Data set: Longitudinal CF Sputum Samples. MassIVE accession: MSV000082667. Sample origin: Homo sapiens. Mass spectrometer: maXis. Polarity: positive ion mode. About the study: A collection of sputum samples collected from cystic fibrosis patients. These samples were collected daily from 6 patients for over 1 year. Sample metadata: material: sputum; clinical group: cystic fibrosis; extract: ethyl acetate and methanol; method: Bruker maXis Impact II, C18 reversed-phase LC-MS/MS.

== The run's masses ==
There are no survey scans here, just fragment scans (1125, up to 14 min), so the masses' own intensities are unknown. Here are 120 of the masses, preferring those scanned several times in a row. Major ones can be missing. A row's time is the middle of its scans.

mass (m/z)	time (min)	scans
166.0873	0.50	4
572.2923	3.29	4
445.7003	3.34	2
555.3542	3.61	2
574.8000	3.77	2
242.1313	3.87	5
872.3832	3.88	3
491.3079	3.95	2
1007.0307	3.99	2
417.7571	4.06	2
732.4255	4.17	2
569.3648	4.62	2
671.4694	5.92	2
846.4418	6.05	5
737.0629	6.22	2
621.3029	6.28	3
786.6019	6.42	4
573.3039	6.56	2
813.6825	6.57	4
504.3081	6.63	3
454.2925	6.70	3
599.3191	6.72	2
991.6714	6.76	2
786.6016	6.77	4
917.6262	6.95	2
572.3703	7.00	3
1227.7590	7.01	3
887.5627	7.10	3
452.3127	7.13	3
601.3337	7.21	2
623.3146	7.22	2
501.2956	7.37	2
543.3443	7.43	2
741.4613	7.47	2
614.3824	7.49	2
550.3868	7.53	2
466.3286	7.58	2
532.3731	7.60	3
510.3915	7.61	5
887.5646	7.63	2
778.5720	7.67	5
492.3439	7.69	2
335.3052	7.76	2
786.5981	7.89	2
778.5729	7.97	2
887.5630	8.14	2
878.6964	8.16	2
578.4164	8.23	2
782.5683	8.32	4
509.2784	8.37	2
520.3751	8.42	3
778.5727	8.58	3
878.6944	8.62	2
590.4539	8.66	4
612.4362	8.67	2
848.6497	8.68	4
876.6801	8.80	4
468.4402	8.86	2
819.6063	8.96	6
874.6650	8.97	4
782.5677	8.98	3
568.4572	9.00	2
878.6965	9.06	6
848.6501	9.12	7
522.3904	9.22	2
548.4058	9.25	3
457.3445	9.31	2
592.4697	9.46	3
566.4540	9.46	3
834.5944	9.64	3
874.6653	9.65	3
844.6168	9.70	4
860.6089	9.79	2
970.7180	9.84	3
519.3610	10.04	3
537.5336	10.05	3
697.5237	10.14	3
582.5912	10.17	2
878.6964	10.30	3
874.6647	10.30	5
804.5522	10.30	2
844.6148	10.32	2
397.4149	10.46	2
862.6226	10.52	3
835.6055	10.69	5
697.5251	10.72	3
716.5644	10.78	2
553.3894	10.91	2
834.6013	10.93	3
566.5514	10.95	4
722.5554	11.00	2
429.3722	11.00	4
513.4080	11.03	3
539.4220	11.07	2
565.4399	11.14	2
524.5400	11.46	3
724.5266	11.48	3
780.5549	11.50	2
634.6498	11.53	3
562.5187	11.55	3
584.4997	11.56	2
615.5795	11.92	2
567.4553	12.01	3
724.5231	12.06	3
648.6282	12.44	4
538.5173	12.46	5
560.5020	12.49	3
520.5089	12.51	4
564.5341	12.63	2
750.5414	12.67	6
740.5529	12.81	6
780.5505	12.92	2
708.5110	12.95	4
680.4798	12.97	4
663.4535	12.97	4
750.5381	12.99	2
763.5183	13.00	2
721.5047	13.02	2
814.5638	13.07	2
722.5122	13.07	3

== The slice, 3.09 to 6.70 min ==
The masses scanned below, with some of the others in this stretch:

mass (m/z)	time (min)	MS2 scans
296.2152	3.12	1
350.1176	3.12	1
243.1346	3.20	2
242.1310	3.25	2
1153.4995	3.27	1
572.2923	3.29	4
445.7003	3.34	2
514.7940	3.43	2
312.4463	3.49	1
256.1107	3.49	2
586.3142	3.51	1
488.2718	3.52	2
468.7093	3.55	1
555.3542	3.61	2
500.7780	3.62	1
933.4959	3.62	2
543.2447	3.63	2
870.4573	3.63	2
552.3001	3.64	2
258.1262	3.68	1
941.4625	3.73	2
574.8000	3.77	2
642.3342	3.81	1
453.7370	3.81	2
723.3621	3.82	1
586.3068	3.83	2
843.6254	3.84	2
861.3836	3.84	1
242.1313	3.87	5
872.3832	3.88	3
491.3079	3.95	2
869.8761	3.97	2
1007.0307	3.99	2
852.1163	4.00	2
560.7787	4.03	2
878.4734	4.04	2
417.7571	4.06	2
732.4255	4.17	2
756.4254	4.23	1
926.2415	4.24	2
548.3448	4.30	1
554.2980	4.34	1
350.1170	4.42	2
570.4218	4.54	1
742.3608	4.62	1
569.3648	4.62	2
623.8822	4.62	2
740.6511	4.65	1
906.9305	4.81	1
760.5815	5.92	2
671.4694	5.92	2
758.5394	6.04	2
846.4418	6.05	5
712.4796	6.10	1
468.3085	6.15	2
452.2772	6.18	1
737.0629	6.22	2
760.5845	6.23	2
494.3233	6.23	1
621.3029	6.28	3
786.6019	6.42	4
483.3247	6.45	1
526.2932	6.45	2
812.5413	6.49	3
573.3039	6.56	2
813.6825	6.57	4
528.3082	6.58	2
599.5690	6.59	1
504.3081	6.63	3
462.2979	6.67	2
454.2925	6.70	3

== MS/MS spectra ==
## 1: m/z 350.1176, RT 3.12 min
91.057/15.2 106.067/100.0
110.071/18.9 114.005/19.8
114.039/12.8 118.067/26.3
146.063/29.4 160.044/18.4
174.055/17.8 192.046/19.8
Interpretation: [M+H]+ of C16H19N3O4S; probably Ampicillin, CC1(C)SC2C(NC(=O)C(N)c3ccccc3)C(=O)N2C1C(=O)O or a near isomer.
Peak assignments:
91.057 C4H11S+
106.067 C7H8N+
110.071 C5H8N3+
118.067 C8H8N+
146.063 C6H12NOS+
160.044 C6H10NO2S+
174.055 C10H8NO2+

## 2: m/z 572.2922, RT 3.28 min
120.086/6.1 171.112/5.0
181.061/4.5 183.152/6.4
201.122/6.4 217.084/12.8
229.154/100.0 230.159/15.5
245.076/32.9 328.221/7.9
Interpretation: Ion C25H42N5O10+, likely [M+H]+ of C25H41N5O10; structure open.
Peak assignments:
171.112 C8H15N2O2+
181.061 C8H9N2O3+
229.154 C11H21N2O3+

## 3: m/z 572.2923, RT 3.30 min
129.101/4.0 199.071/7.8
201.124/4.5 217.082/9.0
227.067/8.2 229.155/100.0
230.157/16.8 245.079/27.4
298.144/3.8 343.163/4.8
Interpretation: Ion C25H42N5O10+, likely [M+H]+ of C25H41N5O10; structure open.
Peak assignments:
199.071 C8H11N2O4+
201.124 C9H17N2O3+
217.082 C8H13N2O5+
227.067 C9H11N2O5+
229.155 C11H21N2O3+

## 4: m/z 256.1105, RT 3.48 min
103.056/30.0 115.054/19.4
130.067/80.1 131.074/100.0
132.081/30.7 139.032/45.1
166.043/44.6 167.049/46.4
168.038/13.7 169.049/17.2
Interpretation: Formula C13H18ClNO2, ion [M+H]+. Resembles Radafaxine (c1cc(Cl)cc(C2(O)OCC(C)(C)NC2C)c1) but not peak for peak; possibly an isomer.
Peak assignments:
103.056 C8H7+
115.054 C9H7+
130.067 C9H8N+
132.081 C9H10N+
139.032 C8H8Cl+
166.043 C9H9ClN+ loss of C4H10O2

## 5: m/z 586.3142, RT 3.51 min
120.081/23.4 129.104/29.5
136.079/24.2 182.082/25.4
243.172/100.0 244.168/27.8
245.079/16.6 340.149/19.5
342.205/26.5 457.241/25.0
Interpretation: By mass alone: 129.104 C6H13N2O+.

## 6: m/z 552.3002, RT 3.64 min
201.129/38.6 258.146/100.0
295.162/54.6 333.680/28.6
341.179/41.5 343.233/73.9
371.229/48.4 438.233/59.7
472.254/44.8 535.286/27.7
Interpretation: Ion formula probably C26H42N5O8+. A better scan would help confirm this.
Peak assignments:
201.129 C14H17O+
258.146 C11H20N3O4+
343.233 C16H31N4O4+
438.233 C20H32N5O6+
472.254 C24H34N5O5+

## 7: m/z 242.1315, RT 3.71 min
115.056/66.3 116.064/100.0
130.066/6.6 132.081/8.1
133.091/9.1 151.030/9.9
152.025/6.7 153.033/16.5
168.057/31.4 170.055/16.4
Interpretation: Best structure, with high confidence: threo-Dihydrobupropion, CC(NC(C)(C)C)C(O)c1cccc(Cl)c1 (C13H20ClNO, [M+H]+). Some main peaks are unassigned, so the spectrum may be mixed.

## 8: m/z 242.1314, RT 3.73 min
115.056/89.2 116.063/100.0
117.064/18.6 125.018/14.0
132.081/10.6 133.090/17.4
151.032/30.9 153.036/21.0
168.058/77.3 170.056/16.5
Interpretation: Best structure, with high confidence: threo-Dihydrobupropion, CC(NC(C)(C)C)C(O)c1cccc(Cl)c1 (C13H20ClNO, [M+H]+).
Ranked candidates for C13H20ClNO [M+H]+:
threo-Dihydrobupropion, CC(NC(C)(C)C)C(O)c1cccc(Cl)c1 95%
not listed 5%
Peak assignments:
115.056 C9H7+
132.081 C9H10N+
168.058 C9H11ClN+ loss of C4H10O

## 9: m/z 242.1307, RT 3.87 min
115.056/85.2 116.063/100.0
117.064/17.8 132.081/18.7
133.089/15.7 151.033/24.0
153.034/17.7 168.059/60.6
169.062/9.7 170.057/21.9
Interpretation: Best structure, with high confidence: threo-Dihydrobupropion, CC(NC(C)(C)C)C(O)c1cccc(Cl)c1 (C13H20ClNO, [M+H]+).
Ranked candidates for C13H20ClNO [M+H]+:
threo-Dihydrobupropion, CC(NC(C)(C)C)C(O)c1cccc(Cl)c1 96%
not listed 4%
Peak assignments:
115.056 C9H7+
132.081 C9H10N+
168.059 C9H11ClN+ loss of C4H10O

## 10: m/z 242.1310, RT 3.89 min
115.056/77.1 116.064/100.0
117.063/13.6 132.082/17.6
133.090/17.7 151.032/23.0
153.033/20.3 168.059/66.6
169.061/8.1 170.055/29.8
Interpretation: Best structure, with high confidence: threo-Dihydrobupropion, CC(NC(C)(C)C)C(O)c1cccc(Cl)c1 (C13H20ClNO, [M+H]+).
Ranked candidates for C13H20ClNO [M+H]+:
threo-Dihydrobupropion, CC(NC(C)(C)C)C(O)c1cccc(Cl)c1 96%
not listed 4%
Peak assignments:
132.082 C9H10N+
168.059 C9H11ClN+ loss of C4H10O

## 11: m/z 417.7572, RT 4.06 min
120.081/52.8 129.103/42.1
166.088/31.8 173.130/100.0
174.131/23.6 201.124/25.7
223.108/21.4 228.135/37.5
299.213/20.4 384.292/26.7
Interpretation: No annotation.

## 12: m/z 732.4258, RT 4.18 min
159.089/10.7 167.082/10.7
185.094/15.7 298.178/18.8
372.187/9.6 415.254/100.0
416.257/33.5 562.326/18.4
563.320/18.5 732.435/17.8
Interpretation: Ion C36H58N7O9+, likely [M+H]+ of C36H57N7O9; structure open. A better scan would help confirm this.
Peak assignments:
167.082 C8H11N2O2+
185.094 C8H13N2O3+
732.435 C36H58N7O9+ (precursor)

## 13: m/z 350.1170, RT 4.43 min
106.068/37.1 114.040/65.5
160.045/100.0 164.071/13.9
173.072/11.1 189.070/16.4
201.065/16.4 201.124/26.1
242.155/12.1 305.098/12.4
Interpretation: Composition C16H20N3O4S+; not identified further. Some main peaks are unassigned, so the spectrum may be mixed.

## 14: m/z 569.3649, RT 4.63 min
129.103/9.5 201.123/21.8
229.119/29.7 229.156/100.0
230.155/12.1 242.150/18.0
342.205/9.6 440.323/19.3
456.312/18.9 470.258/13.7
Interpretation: Ion formula probably C27H49N6O7+. A better scan would help confirm this.
Peak assignments:
129.103 C6H13N2O+
201.123 C9H17N2O3+
230.155 C15H20NO+
242.150 C11H20N3O3+
342.205 C16H28N3O5+
440.323 C22H42N5O4+
470.258 C21H36N5O7+ loss of C6H13N

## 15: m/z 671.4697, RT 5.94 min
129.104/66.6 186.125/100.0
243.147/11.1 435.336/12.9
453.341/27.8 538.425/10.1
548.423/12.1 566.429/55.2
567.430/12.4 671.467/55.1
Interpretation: Ion C33H63N6O8+, likely [M+H]+ of C33H62N6O8; structure open.
Peak assignments:
129.104 C6H13N2O+
538.425 C30H56N3O5+
566.429 C30H56N5O5+
671.467 C33H63N6O8+ (precursor)

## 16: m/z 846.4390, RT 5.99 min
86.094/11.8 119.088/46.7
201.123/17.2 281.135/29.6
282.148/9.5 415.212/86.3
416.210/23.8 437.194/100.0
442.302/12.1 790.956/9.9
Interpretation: Ion C48H64NO12+, likely [2M+NH4]+ of C24H30O6; structure open. Another ion of the same compound would help confirm this.
Peak assignments:
282.148 C18H20NO2+
415.212 C24H31O6+
442.302 C20H44NO9+

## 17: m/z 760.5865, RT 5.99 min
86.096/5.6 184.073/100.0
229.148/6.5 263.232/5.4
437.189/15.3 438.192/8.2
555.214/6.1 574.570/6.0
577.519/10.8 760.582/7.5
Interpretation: Lipid: PC 34:1 (C42H82NO8P, [M+H]+). Sum composition; the individual chains are not resolved.
Peak assignments:
86.096 C5H12N+
577.519 C37H69O4+
760.582 C42H83NO8P+ (precursor)

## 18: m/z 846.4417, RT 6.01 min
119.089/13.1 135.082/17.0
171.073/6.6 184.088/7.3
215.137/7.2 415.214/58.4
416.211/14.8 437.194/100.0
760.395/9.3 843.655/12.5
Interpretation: Tentatively Austinoneol, C=C1C2(C)CC3=C(C)C4(C=CC(=O)OC4(C)C)CCC3(C)C1(C(=O)OC)C(=O)C2O or a related isomer (C24H30O6, [2M+NH4]+). Another ion of the same compound would help confirm this.
Peak assignments:
135.082 C9H11O+

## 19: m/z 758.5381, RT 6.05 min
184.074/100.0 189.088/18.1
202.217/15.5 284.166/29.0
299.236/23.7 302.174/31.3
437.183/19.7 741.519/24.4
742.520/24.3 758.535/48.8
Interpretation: Mass differences fit NH3 to 741.519.

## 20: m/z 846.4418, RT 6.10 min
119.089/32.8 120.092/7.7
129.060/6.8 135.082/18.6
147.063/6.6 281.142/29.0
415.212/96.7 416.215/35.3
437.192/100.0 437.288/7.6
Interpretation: Ion formula probably C48H64NO12+. Another ion of the same compound would help confirm this.
Peak assignments:
135.082 C9H11O+
415.212 C24H31O6+

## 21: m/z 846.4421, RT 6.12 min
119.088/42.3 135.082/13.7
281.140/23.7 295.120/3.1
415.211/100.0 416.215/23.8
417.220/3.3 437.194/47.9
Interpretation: Ion formula probably C48H64NO12+. Another ion of the same compound would help confirm this.
Peak assignments:
135.082 C9H11O+
281.140 C15H21O5+
415.211 C24H31O6+

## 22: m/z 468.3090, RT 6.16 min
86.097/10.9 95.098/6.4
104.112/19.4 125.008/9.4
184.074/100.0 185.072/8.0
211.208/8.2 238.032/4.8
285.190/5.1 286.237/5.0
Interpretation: Composition C22H47NO7P+; not identified further. Class: Glycerophospholipids.
Peak assignments:
86.097 C5H12N+
211.208 C14H27O+
286.237 C16H32NO3+

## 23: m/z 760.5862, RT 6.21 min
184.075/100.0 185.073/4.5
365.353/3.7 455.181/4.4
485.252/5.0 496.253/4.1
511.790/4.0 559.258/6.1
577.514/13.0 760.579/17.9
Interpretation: [M+H]+ of PC 34:1, C42H82NO8P (rule-based lipid annotation).

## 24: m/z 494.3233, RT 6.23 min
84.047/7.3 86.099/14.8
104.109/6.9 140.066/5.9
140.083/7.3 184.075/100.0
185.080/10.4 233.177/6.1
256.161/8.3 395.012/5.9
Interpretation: Tentatively the lipid LPC 16:1 (C24H48NO7P, [M+H]+).
Peak assignments:
233.177 C12H25O4+

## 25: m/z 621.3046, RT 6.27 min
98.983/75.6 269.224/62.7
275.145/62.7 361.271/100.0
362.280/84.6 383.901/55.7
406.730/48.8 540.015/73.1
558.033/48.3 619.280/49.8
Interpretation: Ion formula probably C29H50O12P+. A better scan would help confirm this. Some main peaks are unassigned, so the spectrum may be mixed.

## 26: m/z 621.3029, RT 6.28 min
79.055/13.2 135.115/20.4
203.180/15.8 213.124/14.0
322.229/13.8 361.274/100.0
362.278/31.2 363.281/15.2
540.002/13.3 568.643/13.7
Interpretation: Tentatively the lipid LPI 20:4 (C29H49O12P, [M+H]+).
Peak assignments:
79.055 C6H7+
135.115 C10H15+
203.180 C15H23+
213.124 C8H22O4P+
361.274 C23H37O3+

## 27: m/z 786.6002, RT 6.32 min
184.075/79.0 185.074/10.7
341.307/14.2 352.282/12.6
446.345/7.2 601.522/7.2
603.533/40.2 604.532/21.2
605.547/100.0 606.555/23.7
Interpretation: PC 36:2, C44H84NO8P, [M+H]+; phosphatidylcholine by its class-specific fragments.
Peak assignments:
341.307 C21H41O3+
352.282 C21H38NO3+
601.522 C39H69O4+
604.532 C38H70NO4+

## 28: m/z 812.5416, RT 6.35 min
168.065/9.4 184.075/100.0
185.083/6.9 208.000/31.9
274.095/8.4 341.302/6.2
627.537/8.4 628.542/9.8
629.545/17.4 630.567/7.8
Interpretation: Ion C44H79NO10P+, likely [M+H]+ of C44H78NO10P; structure open.
Peak assignments:
168.065 C8H10NO3+
185.083 C9H13O4+
208.000 C5H7NO6P+
341.302 C21H41O3+
627.537 C41H71O4+
628.542 C37H75NO4P+

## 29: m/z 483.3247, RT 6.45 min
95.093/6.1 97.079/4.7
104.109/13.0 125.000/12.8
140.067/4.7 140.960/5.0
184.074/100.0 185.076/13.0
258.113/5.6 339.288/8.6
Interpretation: Ranked ion formulas (unconfirmed): C26H47N2O4S+ 0.09. By mass alone: 104.109 C5H14NO+.

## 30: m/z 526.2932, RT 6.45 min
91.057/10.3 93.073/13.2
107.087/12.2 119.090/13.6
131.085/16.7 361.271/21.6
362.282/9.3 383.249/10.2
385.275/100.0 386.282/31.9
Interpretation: Lipid: LPE 22:6 (C27H44NO7P, [M+H]+).
Peak assignments:
107.087 C8H11+
131.085 C10H11+
361.271 C23H37O3+
385.275 C25H37O3+
386.282 C21H41NO3P+

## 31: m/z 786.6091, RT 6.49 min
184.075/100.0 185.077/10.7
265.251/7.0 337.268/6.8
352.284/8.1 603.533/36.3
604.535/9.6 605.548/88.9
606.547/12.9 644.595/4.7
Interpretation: Ion formula probably C44H85NO8P+. A better scan would help confirm this.
Peak assignments:
265.251 C18H33O+
352.284 C21H38NO3+
606.547 C38H72NO4+

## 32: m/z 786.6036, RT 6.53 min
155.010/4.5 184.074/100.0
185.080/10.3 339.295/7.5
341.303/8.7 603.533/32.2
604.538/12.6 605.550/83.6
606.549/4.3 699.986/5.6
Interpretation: [M+H]+ of PC 36:2, C44H84NO8P (rule-based lipid annotation).
Peak assignments:
155.010 C3H8O5P+
341.303 C21H41O3+
605.550 C39H73O4+
606.549 C38H72NO4+

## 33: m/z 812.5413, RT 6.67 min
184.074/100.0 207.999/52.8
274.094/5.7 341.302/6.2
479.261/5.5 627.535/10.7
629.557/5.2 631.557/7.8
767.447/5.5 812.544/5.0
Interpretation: Ion C44H79NO10P+, likely [M+H]+ of C44H78NO10P; structure open.
Peak assignments:
274.094 C11H16NO7+
341.302 C21H41O3+
627.535 C41H71O4+
812.544 C44H79NO10P+ (precursor)

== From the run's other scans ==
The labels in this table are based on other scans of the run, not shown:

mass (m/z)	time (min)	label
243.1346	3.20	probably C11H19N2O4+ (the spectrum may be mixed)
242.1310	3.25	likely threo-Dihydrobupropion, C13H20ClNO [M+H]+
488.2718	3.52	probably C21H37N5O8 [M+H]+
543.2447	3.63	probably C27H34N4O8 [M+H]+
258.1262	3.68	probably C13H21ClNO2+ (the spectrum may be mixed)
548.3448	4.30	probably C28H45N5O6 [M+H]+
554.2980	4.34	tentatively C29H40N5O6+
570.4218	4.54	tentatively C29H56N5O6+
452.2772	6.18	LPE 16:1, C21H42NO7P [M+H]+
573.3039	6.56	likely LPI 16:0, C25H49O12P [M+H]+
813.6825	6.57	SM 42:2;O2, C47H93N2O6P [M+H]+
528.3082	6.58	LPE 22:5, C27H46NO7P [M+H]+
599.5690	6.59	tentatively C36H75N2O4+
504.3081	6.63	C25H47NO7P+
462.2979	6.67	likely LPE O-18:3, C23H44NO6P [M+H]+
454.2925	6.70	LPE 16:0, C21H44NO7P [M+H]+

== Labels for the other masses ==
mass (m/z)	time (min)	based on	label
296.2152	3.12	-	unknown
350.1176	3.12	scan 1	likely Ampicillin or an isomer, C16H19N3O4S [M+H]+
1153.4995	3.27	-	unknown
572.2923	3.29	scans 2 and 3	probably C25H41N5O10 [M+H]+
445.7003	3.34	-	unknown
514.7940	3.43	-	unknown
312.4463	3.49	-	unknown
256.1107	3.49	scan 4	tentatively Radafaxine or an isomer, C13H18ClNO2 [M+H]+
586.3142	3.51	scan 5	unknown
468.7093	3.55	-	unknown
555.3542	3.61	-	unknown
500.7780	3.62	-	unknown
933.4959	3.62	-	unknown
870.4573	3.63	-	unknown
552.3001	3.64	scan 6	tentatively C26H42N5O8+
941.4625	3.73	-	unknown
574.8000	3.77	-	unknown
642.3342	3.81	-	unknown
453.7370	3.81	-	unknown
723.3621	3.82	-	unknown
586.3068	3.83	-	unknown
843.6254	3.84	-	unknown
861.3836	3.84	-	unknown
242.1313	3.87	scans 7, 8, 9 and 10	likely threo-Dihydrobupropion, C13H20ClNO [M+H]+ (the spectrum may be mixed)
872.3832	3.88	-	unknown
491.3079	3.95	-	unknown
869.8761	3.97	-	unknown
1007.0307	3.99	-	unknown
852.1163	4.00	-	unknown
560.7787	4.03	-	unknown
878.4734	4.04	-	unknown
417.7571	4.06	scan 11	unknown
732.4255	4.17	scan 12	probably C36H57N7O9 [M+H]+
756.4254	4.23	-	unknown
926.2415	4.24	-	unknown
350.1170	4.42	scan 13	probably C16H20N3O4S+ (the spectrum may be mixed)
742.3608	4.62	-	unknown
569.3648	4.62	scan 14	tentatively C27H49N6O7+
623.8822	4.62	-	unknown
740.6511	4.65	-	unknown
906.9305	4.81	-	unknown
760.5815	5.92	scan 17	PC 34:1, C42H82NO8P [M+H]+
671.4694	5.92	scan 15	probably C33H62N6O8 [M+H]+
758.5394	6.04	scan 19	unknown
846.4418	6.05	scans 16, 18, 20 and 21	tentatively Austinoneol or an isomer, C24H30O6 [2M+NH4]+
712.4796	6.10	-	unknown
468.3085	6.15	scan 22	C22H47NO7P+
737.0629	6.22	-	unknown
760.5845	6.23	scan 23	PC 34:1, C42H82NO8P [M+H]+
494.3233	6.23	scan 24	tentatively LPC 16:1, C24H48NO7P [M+H]+
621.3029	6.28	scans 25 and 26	tentatively LPI 20:4, C29H49O12P [M+H]+
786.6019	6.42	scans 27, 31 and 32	PC 36:2, C44H84NO8P [M+H]+
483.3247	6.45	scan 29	unknown
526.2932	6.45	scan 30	LPE 22:6, C27H44NO7P [M+H]+
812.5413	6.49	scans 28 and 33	probably C44H78NO10P [M+H]+